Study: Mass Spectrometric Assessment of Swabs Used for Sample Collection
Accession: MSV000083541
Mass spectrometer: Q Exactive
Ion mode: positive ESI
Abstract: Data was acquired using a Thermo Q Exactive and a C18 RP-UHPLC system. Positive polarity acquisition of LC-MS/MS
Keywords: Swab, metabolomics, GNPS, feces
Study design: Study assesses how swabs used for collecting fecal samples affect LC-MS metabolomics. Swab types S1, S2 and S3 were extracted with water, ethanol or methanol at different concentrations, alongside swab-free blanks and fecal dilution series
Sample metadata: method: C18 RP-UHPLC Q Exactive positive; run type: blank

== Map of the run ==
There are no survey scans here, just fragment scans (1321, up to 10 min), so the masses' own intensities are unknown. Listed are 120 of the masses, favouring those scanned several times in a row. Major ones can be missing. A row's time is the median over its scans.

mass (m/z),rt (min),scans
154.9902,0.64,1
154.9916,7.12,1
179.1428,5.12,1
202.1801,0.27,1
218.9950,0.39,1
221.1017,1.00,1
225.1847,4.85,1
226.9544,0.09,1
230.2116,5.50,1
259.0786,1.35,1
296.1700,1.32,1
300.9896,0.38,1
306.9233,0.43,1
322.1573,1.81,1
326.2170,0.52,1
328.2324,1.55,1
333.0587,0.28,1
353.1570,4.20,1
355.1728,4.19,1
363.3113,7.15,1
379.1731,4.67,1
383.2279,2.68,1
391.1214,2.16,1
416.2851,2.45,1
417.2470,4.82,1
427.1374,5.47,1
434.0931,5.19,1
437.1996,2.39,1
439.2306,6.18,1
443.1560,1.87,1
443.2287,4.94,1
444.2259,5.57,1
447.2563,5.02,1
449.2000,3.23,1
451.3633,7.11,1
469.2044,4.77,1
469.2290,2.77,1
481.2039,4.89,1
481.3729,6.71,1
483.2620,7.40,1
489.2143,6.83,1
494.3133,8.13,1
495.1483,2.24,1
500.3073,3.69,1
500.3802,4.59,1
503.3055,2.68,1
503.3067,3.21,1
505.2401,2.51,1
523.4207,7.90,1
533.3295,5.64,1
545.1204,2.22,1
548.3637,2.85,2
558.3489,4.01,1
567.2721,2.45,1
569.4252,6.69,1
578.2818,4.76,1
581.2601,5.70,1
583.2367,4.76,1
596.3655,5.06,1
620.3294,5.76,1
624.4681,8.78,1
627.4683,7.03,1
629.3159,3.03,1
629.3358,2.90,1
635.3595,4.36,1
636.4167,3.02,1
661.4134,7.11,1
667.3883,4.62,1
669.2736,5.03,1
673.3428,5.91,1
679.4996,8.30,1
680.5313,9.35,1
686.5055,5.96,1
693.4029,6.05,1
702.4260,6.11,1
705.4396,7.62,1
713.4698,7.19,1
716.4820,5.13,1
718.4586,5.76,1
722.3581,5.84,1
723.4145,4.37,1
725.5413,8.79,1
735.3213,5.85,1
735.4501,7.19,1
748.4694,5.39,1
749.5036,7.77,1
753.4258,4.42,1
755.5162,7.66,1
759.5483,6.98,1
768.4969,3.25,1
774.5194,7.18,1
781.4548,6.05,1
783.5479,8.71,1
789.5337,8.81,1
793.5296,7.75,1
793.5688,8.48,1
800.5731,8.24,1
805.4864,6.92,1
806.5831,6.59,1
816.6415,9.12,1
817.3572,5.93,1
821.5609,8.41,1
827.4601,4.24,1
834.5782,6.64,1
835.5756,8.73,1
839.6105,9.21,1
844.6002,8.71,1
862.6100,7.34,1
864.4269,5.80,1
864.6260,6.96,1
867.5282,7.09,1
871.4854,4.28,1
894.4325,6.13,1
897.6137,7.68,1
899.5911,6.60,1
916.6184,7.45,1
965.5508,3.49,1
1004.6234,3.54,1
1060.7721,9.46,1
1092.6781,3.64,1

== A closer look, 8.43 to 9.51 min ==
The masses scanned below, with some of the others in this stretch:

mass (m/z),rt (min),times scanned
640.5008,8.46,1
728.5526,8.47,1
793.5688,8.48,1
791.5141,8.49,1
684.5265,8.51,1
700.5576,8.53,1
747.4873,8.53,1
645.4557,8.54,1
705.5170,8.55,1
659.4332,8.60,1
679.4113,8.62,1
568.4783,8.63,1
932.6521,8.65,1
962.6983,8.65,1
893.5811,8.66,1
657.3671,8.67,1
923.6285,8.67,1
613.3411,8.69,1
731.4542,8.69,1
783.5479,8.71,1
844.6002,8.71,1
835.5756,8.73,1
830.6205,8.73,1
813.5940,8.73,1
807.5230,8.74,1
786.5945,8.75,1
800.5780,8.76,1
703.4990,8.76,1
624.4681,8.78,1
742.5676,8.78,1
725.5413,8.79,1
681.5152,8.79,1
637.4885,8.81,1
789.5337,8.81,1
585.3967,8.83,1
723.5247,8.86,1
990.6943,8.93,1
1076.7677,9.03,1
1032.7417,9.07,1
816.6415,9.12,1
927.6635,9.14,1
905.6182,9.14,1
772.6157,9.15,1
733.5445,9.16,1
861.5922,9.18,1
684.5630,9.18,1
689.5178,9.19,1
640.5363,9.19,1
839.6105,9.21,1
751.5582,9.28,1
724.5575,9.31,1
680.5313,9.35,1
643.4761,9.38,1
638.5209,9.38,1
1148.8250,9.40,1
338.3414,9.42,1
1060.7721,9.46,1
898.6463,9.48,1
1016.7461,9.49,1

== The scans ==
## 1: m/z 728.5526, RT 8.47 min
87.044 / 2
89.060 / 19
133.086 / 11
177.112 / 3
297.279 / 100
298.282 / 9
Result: C37H78NO12+; most likely C37H74O12 as [M+NH4]+. No structure assigned. Estimated probability 0.87.
Fragment ions: m/z 89.060 C4H9O2+ | m/z 297.279 C19H37O2+
Candidates for C37H74O12 [M+NH4]+, with the chance of each: CCCCCCCCCCCCCCCCC(=O)OCCOCCOCCOCCOCCOCCOCCOCCOCCOCCO (in silico), p=19% | other, p=81%

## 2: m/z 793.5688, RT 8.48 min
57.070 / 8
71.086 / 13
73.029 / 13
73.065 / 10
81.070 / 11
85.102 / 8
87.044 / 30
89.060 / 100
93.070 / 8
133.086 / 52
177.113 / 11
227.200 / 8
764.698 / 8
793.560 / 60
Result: Low-mass fragments fit 93.070 C7H9+, 89.060 C4H9O2+, 87.044 C4H7O2+, 85.102 C6H13+, 81.070 C6H9+, 73.065 C4H9O+, 73.029 C3H5O2+, 71.086 C5H11+, 57.070 C4H9+. Often a marker: 89.060 (polyethylene glycol unit); isomers are possible. No formula scored well. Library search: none.

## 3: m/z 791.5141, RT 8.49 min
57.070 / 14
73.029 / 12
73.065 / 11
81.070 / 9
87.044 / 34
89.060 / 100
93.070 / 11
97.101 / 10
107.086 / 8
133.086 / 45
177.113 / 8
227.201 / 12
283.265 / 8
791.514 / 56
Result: Low-mass fragments fit 107.086 C8H11+, 97.101 C7H13+, 93.070 C7H9+, 89.060 C4H9O2+, 87.044 C4H7O2+, 81.070 C6H9+, 73.065 C4H9O+, 73.029 C3H5O2+, 57.070 C4H9+. Often a marker: 89.060 (polyethylene glycol unit); isomers are possible. No formula scored well. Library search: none.

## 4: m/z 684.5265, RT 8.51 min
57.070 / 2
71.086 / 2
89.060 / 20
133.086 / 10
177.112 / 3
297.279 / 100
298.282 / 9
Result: Low-mass fragments fit 89.060 C4H9O2+. Often a marker: 89.060 (polyethylene glycol unit); isomers are possible. Candidate ion formulas, none certain: C35H74NO11+ 0.29. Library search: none.

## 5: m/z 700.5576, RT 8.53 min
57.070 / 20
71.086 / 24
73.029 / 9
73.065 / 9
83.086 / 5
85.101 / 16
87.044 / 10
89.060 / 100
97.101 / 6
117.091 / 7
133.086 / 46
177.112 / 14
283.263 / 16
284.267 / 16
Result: Tentatively CCCCCCCCCCCCCCCCOCCOCCOCCOCCOCCOCCOCCOCCOCCOCCO or a related isomer (C36H74O11, [M+NH4]+). Estimated probability 0.52. Class: Organooxygen compounds.
Fragment ions: m/z 57.070 C4H9+ | m/z 71.086 C5H11+ | m/z 73.029 C3H5O2+ | m/z 73.065 C4H9O+ | m/z 83.086 C6H11+ | m/z 85.101 C6H13+ | m/z 87.044 C4H7O2+ | m/z 89.060 C4H9O2+ | m/z 97.101 C7H13+ | m/z 117.091 C6H13O2+ | m/z 283.263 C18H35O2+
Candidates for C36H74O11 [M+NH4]+, with the chance of each: CCCCCCCCCCCCCCCCOCCOCCOCCOCCOCCOCCOCCOCCOCCOCCO, p=40% | other, p=60%

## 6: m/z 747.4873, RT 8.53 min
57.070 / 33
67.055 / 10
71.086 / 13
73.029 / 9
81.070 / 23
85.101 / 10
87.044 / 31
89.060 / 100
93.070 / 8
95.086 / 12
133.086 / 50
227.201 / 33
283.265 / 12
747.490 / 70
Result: Low-mass fragments fit 95.086 C7H11+, 93.070 C7H9+, 89.060 C4H9O2+, 87.044 C4H7O2+, 85.101 C6H13+, 81.070 C6H9+, 73.029 C3H5O2+, 71.086 C5H11+, 67.055 C5H7+, 57.070 C4H9+. Often a marker: 89.060 (polyethylene glycol unit); isomers are possible. Candidate ion formulas, none certain: C39H71O13+ 0.46. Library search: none.

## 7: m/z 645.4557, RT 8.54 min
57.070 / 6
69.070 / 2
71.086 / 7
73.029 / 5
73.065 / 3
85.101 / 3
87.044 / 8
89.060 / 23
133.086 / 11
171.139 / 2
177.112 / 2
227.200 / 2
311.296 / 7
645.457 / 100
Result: Tentative composition C33H66NaO10+. Another ion of the same compound would help confirm this. Estimated probability 0.73.
Fragment ions: m/z 57.070 C4H9+ | m/z 69.070 C5H9+ | m/z 71.086 C5H11+ | m/z 73.029 C3H5O2+ | m/z 73.065 C4H9O+ | m/z 85.101 C6H13+ | m/z 87.044 C4H7O2+ | m/z 89.060 C4H9O2+ | m/z 171.139 C10H19O2+ | m/z 227.200 C14H27O2+ | m/z 311.296 C20H39O2+ | m/z 645.457 C33H66NaO10+ precursor

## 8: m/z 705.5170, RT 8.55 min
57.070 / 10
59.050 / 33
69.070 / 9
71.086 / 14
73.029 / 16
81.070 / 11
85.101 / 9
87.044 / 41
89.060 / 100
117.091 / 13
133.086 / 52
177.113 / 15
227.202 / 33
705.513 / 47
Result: Low-mass fragments fit 117.091 C6H13O2+, 89.060 C4H9O2+, 87.044 C4H7O2+, 85.101 C6H13+, 81.070 C6H9+, 73.029 C3H5O2+, 71.086 C5H11+, 69.070 C5H9+, 59.050 C3H7O+, 57.070 C4H9+. Often a marker: 89.060 (polyethylene glycol unit); isomers are possible. Candidate ion formulas, none certain: C37H74N2O8P+ 0.23; C38H73O11+ 0.20. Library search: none.

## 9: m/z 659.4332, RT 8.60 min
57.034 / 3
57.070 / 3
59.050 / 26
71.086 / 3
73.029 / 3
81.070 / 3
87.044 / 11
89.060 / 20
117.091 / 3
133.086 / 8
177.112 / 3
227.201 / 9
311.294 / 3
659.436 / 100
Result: C33H64NaO11+; most likely C33H64O11 as [M+Na]+. No structure assigned. Another ion of the same compound would help confirm this. Estimated probability 0.78.
Fragment ions: m/z 57.034 C3H5O+ | m/z 57.070 C4H9+ | m/z 59.050 C3H7O+ | m/z 71.086 C5H11+ | m/z 73.029 C3H5O2+ | m/z 81.070 C6H9+ | m/z 87.044 C4H7O2+ | m/z 89.060 C4H9O2+ | m/z 117.091 C6H13O2+ | m/z 227.201 C14H27O2+ | m/z 311.294 C20H39O2+ | m/z 659.436 C33H64NaO11+ precursor

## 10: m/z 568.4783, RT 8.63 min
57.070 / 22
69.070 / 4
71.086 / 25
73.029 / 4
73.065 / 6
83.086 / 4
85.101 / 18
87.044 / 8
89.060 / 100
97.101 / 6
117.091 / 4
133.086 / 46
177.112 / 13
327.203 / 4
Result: Tentatively CCCCCCCCCCCCCCCCOCCOCCOCCOCCOCCOCCOCCO or a related isomer (C30H62O8, [M+NH4]+). Estimated probability 0.66. Class: Organooxygen compounds.
Fragment ions: m/z 57.070 C4H9+ | m/z 71.086 C5H11+ | m/z 73.029 C3H5O2+ | m/z 73.065 C4H9O+ | m/z 83.086 C6H11+ | m/z 85.101 C6H13+ | m/z 87.044 C4H7O2+ | m/z 97.101 C7H13+ | m/z 117.091 C6H13O2+

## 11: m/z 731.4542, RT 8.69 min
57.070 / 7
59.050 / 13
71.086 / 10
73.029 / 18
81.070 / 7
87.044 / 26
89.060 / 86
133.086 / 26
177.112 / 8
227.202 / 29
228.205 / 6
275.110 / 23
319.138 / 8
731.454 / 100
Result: Low-mass fragments fit 89.060 C4H9O2+, 87.044 C4H7O2+, 81.070 C6H9+, 73.029 C3H5O2+, 71.086 C5H11+, 59.050 C3H7O+, 57.070 C4H9+. Often a marker: 89.060 (polyethylene glycol unit); isomers are possible. No formula scored well. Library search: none.

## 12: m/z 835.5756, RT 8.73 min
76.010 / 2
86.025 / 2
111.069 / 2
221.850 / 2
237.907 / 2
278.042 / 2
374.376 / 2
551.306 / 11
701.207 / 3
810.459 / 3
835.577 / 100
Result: Ion formula C42H84NaO14+; adduct and structure open. Another ion of the same compound would help confirm this.

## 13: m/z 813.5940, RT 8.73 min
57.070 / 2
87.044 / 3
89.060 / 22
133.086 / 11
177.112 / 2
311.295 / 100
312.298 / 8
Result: Tentatively CCCCCCCCCCCCCCCCCC(=O)OCCOCCOCCOCCOCCOCCOCCOCCOCCOCCOCCOCCO or a related isomer (C42H84O14, [M+H]+). Estimated probability 0.68.
Fragment ions: m/z 89.060 C4H9O2+ | m/z 311.295 C20H39O2+

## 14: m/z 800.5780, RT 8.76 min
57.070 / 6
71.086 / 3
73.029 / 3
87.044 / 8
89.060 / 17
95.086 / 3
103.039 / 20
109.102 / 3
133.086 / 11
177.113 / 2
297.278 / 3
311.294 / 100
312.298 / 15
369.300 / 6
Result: Likely CCCCCCCCCCCCCCCCCC(=O)OCCOCCOCCOCCOCCOCCOCCOCCOCCOCCOCC(=O)O or a close isomer (C40H78O14, [M+NH4]+). Estimated probability 0.73. Class: Carboxylic acids and derivatives.
Fragment ions: m/z 57.070 C4H9+ | m/z 87.044 C4H7O2+ | m/z 89.060 C4H9O2+ | m/z 103.039 C4H7O3+ | m/z 311.294 C20H39O2+ | m/z 369.300 C22H41O4+

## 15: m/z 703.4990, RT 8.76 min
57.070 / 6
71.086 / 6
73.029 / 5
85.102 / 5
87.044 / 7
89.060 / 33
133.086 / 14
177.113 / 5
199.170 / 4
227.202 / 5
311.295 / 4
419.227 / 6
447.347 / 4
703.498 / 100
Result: Tentatively CCCCCCCCCCCCCCCCCC(=O)OCCOCCOCCOCCOCCOCCOCCOCCOCCO or a related isomer (C36H72O11, [M+Na]+). Another ion of the same compound would help confirm this. Estimated probability 0.54.
Fragment ions: m/z 57.070 C4H9+ | m/z 71.086 C5H11+ | m/z 73.029 C3H5O2+ | m/z 85.102 C6H13+ | m/z 87.044 C4H7O2+ | m/z 89.060 C4H9O2+ | m/z 199.170 C12H23O2+ | m/z 227.202 C14H27O2+ | m/z 311.295 C20H39O2+ | m/z 419.227 C18H36NaO9+ | m/z 703.498 C36H72NaO11+ precursor

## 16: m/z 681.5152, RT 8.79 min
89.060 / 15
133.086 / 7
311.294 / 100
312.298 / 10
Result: Comes out with scan 15, and together they fit one molecule, C36H72O11, as [M+Na]+ there and [M+H]+ here. Tentatively CCCCCCCCCCCCCCCCCC(=O)OCCOCCOCCOCCOCCOCCOCCOCCOCCO or a related isomer (C36H72O11, [M+H]+). Estimated probability 0.68.
Fragment ions: m/z 89.060 C4H9O2+ | m/z 311.294 C20H39O2+

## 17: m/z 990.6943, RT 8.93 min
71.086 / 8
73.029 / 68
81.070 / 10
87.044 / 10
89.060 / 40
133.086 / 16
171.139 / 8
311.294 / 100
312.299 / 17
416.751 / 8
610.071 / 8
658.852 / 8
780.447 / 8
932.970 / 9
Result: Low-mass fragments fit 89.060 C4H9O2+, 87.044 C4H7O2+, 81.070 C6H9+, 73.029 C3H5O2+, 71.086 C5H11+. Often a marker: 89.060 (polyethylene glycol unit); isomers are possible. No formula scored well. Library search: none.

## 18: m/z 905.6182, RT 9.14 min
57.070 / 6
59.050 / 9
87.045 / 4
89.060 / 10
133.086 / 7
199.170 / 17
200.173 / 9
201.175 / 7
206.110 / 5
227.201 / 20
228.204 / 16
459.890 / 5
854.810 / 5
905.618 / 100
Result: C46H90NaO15+; most likely C46H90O15 as [M+Na]+. No structure assigned. Another ion of the same compound would help confirm this. Estimated probability 0.90.
Fragment ions: m/z 57.070 C4H9+ | m/z 59.050 C3H7O+ | m/z 87.045 C4H7O2+ | m/z 89.060 C4H9O2+ | m/z 199.170 C12H23O2+ | m/z 206.110 C16H14+• | m/z 227.201 C14H27O2+ | m/z 905.618 C46H90NaO15+ precursor

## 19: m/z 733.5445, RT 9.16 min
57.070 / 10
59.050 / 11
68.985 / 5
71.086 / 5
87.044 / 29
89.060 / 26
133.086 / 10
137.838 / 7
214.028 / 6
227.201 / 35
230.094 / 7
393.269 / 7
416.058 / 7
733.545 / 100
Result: Tentatively CCCCCCCCCCCCCCCCCCOCCOCCOCCOCCOCCOCCOCCOCCOCCOCCO or a related isomer (C38H78O11, [M+Na]+). Another ion of the same compound would help confirm this. Estimated probability 0.62.
Fragment ions: m/z 57.070 C4H9+ | m/z 59.050 C3H7O+ | m/z 71.086 C5H11+ | m/z 87.044 C4H7O2+ | m/z 227.201 C14H27O2+ | m/z 230.094 C14H14O3+• | m/z 733.545 C38H78NaO11+ precursor

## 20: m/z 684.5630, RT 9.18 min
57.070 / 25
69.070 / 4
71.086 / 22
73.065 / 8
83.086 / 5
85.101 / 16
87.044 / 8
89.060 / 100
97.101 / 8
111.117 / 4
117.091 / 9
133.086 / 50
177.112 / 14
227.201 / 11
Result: Tentatively CCCCCCCCCCCCCCCCCCOCCOCCOCCOCCOCCOCCOCCOCCOCCO or a related isomer (C36H74O10, [M+NH4]+). Estimated probability 0.55. Class: Organooxygen compounds.
Fragment ions: m/z 57.070 C4H9+ | m/z 71.086 C5H11+ | m/z 73.065 C4H9O+ | m/z 83.086 C6H11+ | m/z 85.101 C6H13+ | m/z 87.044 C4H7O2+ | m/z 97.101 C7H13+ | m/z 111.117 C8H15+ | m/z 117.091 C6H13O2+ | m/z 227.201 C14H27O2+

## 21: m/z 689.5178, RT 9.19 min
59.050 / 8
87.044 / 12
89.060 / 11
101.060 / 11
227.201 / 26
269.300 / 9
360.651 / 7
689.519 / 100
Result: Comes out with scan 20, and together they fit one molecule, C36H74O10, as [M+NH4]+ there and [M+Na]+ here. The ion is then C36H74NaO10+.
Fragment ions: m/z 59.050 C3H7O+ | m/z 87.044 C4H7O2+ | m/z 101.060 C5H9O2+ | m/z 227.201 C14H27O2+ | m/z 689.519 C36H74NaO10+ precursor

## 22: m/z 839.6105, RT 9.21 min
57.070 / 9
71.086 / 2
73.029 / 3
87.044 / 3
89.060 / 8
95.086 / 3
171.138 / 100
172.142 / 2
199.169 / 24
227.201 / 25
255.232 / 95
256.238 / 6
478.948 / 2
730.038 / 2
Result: Tentative composition C44H87O14+. Another ion of the same compound would help confirm this. Estimated probability 0.77.
Fragment ions: m/z 57.070 C4H9+ | m/z 89.060 C4H9O2+ | m/z 171.138 C10H19O2+ | m/z 199.169 C12H23O2+ | m/z 227.201 C14H27O2+ | m/z 255.232 C16H31O2+

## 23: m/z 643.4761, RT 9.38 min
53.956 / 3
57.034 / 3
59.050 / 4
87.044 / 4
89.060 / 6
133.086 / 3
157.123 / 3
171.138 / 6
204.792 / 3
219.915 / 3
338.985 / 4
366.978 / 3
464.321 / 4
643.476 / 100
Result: C34H68NaO9+; most likely C34H68O9 as [M+Na]+. No structure assigned. Another ion of the same compound would help confirm this. Estimated probability 0.75.
Fragment ions: m/z 57.034 C3H5O+ | m/z 59.050 C3H7O+ | m/z 87.044 C4H7O2+ | m/z 157.123 C9H17O2+ | m/z 171.138 C10H19O2+ | m/z 643.476 C34H68NaO9+ precursor

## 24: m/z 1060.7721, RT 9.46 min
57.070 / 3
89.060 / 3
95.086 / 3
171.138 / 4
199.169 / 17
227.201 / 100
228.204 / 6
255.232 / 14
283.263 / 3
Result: C54H110NO18+; most likely C54H106O18 as [M+NH4]+. No structure assigned. Estimated probability 0.75.
Fragment ions: m/z 199.169 C12H23O2+ | m/z 227.201 C14H27O2+ | m/z 255.232 C16H31O2+
Candidates for C54H106O18 [M+NH4]+, with the chance of each: CCCCCCCCCCCC(=O)OCCOCCOCCOCCOCCOCCOCCOCCOCCOCCOCCOCCOCCOCCOCCOC(=O)CCCCCCCCCCC (in silico), p=12% | CCCCCCCCCCCCCC(=O)OCCOCCOCCOCCOCCOCCOCCOCCOCCOCCOCCOCCOCCOCCOCCOC(=O)CCCCCCCCC (in silico), p=5% | other, p=83%

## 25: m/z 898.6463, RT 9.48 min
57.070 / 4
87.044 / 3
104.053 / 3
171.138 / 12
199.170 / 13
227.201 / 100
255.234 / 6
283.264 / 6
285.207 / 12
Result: Tentative composition C46H92NO15+. Estimated probability 0.68.
Fragment ions: m/z 171.138 C10H19O2+ | m/z 199.170 C12H23O2+ | m/z 227.201 C14H27O2+ | m/z 283.264 C18H35O2+ | m/z 285.207 C16H29O4+

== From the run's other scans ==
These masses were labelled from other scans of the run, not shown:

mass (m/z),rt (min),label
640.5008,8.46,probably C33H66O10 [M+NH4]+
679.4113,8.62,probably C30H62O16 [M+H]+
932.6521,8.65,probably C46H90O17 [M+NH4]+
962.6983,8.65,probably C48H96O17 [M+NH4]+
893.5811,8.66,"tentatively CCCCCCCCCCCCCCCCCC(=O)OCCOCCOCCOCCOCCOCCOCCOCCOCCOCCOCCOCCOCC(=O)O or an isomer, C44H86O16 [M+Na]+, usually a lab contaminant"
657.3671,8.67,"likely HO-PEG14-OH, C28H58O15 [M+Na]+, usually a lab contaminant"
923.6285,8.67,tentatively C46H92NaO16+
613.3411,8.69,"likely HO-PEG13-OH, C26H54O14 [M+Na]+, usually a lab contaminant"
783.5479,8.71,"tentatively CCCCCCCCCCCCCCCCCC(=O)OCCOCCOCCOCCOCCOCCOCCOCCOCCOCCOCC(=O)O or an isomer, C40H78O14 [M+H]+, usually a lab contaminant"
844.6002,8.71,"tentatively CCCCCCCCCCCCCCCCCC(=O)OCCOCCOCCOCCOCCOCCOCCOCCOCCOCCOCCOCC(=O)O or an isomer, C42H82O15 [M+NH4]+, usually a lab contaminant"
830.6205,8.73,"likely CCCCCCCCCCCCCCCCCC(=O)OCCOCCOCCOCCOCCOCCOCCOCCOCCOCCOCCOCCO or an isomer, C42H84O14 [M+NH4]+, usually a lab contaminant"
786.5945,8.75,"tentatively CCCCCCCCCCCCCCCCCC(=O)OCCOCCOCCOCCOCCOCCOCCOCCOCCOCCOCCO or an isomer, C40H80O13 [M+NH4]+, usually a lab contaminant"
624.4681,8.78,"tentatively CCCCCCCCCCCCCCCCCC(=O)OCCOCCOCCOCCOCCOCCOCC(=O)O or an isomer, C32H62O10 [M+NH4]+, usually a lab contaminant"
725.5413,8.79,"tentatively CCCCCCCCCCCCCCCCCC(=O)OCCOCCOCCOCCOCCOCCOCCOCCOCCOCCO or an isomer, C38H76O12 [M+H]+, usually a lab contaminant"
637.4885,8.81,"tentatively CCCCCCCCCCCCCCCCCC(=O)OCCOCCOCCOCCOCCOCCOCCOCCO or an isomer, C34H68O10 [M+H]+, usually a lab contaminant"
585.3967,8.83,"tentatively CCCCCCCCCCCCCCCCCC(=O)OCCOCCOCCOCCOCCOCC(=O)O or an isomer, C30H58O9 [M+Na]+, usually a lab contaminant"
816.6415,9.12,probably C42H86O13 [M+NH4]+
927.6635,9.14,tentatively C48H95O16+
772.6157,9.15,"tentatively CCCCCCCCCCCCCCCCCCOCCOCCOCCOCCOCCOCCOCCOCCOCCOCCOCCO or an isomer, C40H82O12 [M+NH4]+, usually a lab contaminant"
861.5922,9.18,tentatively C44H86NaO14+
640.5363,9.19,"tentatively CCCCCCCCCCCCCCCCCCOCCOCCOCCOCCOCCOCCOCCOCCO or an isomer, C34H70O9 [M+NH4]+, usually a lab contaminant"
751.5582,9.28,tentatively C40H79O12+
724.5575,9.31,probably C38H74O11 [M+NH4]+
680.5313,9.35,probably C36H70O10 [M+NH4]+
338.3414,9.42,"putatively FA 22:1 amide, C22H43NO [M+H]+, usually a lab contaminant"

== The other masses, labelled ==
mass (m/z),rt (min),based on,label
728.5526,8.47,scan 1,probably C37H74O12 [M+NH4]+
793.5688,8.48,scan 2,unlabelled
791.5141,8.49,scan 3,unlabelled
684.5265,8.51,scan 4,unlabelled
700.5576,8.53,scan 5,"tentatively CCCCCCCCCCCCCCCCOCCOCCOCCOCCOCCOCCOCCOCCOCCOCCO or an isomer, C36H74O11 [M+NH4]+, usually a lab contaminant"
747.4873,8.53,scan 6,unlabelled
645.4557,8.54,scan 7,tentatively C33H66NaO10+
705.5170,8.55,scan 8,unlabelled
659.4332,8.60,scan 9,probably C33H64O11 [M+Na]+
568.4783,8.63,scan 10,"tentatively CCCCCCCCCCCCCCCCOCCOCCOCCOCCOCCOCCOCCO or an isomer, C30H62O8 [M+NH4]+, usually a lab contaminant"
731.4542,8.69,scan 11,unlabelled
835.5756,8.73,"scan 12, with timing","probably [M+Na]+ of the molecule that gives 830.6205 (C42H84O14), usually a lab contaminant"
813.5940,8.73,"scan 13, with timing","probably [M+H]+ of the molecule that gives 830.6205 (C42H84O14), usually a lab contaminant"
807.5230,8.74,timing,"probably [M+K]+ of the molecule that gives 786.5945 (C40H80O13), usually a lab contaminant"
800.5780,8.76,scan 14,"likely CCCCCCCCCCCCCCCCCC(=O)OCCOCCOCCOCCOCCOCCOCCOCCOCCOCCOCC(=O)O or an isomer, C40H78O14 [M+NH4]+, usually a lab contaminant"
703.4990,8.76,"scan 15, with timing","probably [M+Na]+ of the molecule that gives 681.5152 (C36H72O11), usually a lab contaminant"
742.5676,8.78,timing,"probably [M+NH4]+ of the molecule that gives 725.5413 (C38H76O12), usually a lab contaminant"
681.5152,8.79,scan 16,"tentatively CCCCCCCCCCCCCCCCCC(=O)OCCOCCOCCOCCOCCOCCOCCOCCOCCO or an isomer, C36H72O11 [M+H]+, usually a lab contaminant"
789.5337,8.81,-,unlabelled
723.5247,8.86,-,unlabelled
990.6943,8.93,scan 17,unlabelled
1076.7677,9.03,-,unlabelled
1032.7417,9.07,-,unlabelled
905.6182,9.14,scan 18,probably C46H90O15 [M+Na]+
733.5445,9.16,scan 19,"tentatively CCCCCCCCCCCCCCCCCCOCCOCCOCCOCCOCCOCCOCCOCCOCCOCCO or an isomer, C38H78O11 [M+Na]+, usually a lab contaminant"
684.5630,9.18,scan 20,"tentatively CCCCCCCCCCCCCCCCCCOCCOCCOCCOCCOCCOCCOCCOCCOCCO or an isomer, C36H74O10 [M+NH4]+, usually a lab contaminant"
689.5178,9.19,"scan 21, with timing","probably [M+Na]+ of the molecule that gives 684.5630 (C36H74O10), usually a lab contaminant"
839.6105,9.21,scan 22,tentatively C44H87O14+
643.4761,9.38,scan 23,probably C34H68O9 [M+Na]+
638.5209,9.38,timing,probably [M+NH4]+ of the molecule that gives 643.4761 (C34H68O9)
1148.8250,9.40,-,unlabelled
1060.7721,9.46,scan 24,probably C54H106O18 [M+NH4]+
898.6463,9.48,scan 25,tentatively C46H92NO15+
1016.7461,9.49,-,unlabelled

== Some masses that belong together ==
- At 8.73 min, 3 masses probably come from one molecule, likely CCCCCCCCCCCCCCCCCC(=O)OCCOCCOCCOCCOCCOCCOCCOCCOCCOCCOCCOCCO or an isomer (C42H84O14), usually a lab contaminant: 830.6205 [M+NH4]+, 813.5940 [M+H]+ and 835.5756 [M+Na]+.
- At 8.75 min, 2 masses probably come from one molecule, tentatively CCCCCCCCCCCCCCCCCC(=O)OCCOCCOCCOCCOCCOCCOCCOCCOCCOCCOCCO or an isomer (C40H80O13), usually a lab contaminant: 786.5945 [M+NH4]+ and 807.5230 [M+K]+.
- At 8.79 min, 2 masses probably come from one molecule, tentatively CCCCCCCCCCCCCCCCCC(=O)OCCOCCOCCOCCOCCOCCOCCOCCOCCOCCO or an isomer (C38H76O12), usually a lab contaminant: 725.5413 [M+H]+ and 742.5676 [M+NH4]+.
- At 8.79 min, 2 masses probably come from one molecule, tentatively CCCCCCCCCCCCCCCCCC(=O)OCCOCCOCCOCCOCCOCCOCCOCCOCCO or an isomer (C36H72O11), usually a lab contaminant: 681.5152 [M+H]+ and 703.4990 [M+Na]+.
- At 9.18 min, 2 masses probably come from one molecule, tentatively CCCCCCCCCCCCCCCCCCOCCOCCOCCOCCOCCOCCOCCOCCOCCO or an isomer (C36H74O10), usually a lab contaminant: 684.5630 [M+NH4]+ and 689.5178 [M+Na]+.
- At 9.38 min, 2 masses probably come from one molecule, C34H68O9: 643.4761 [M+Na]+ and 638.5209 [M+NH4]+.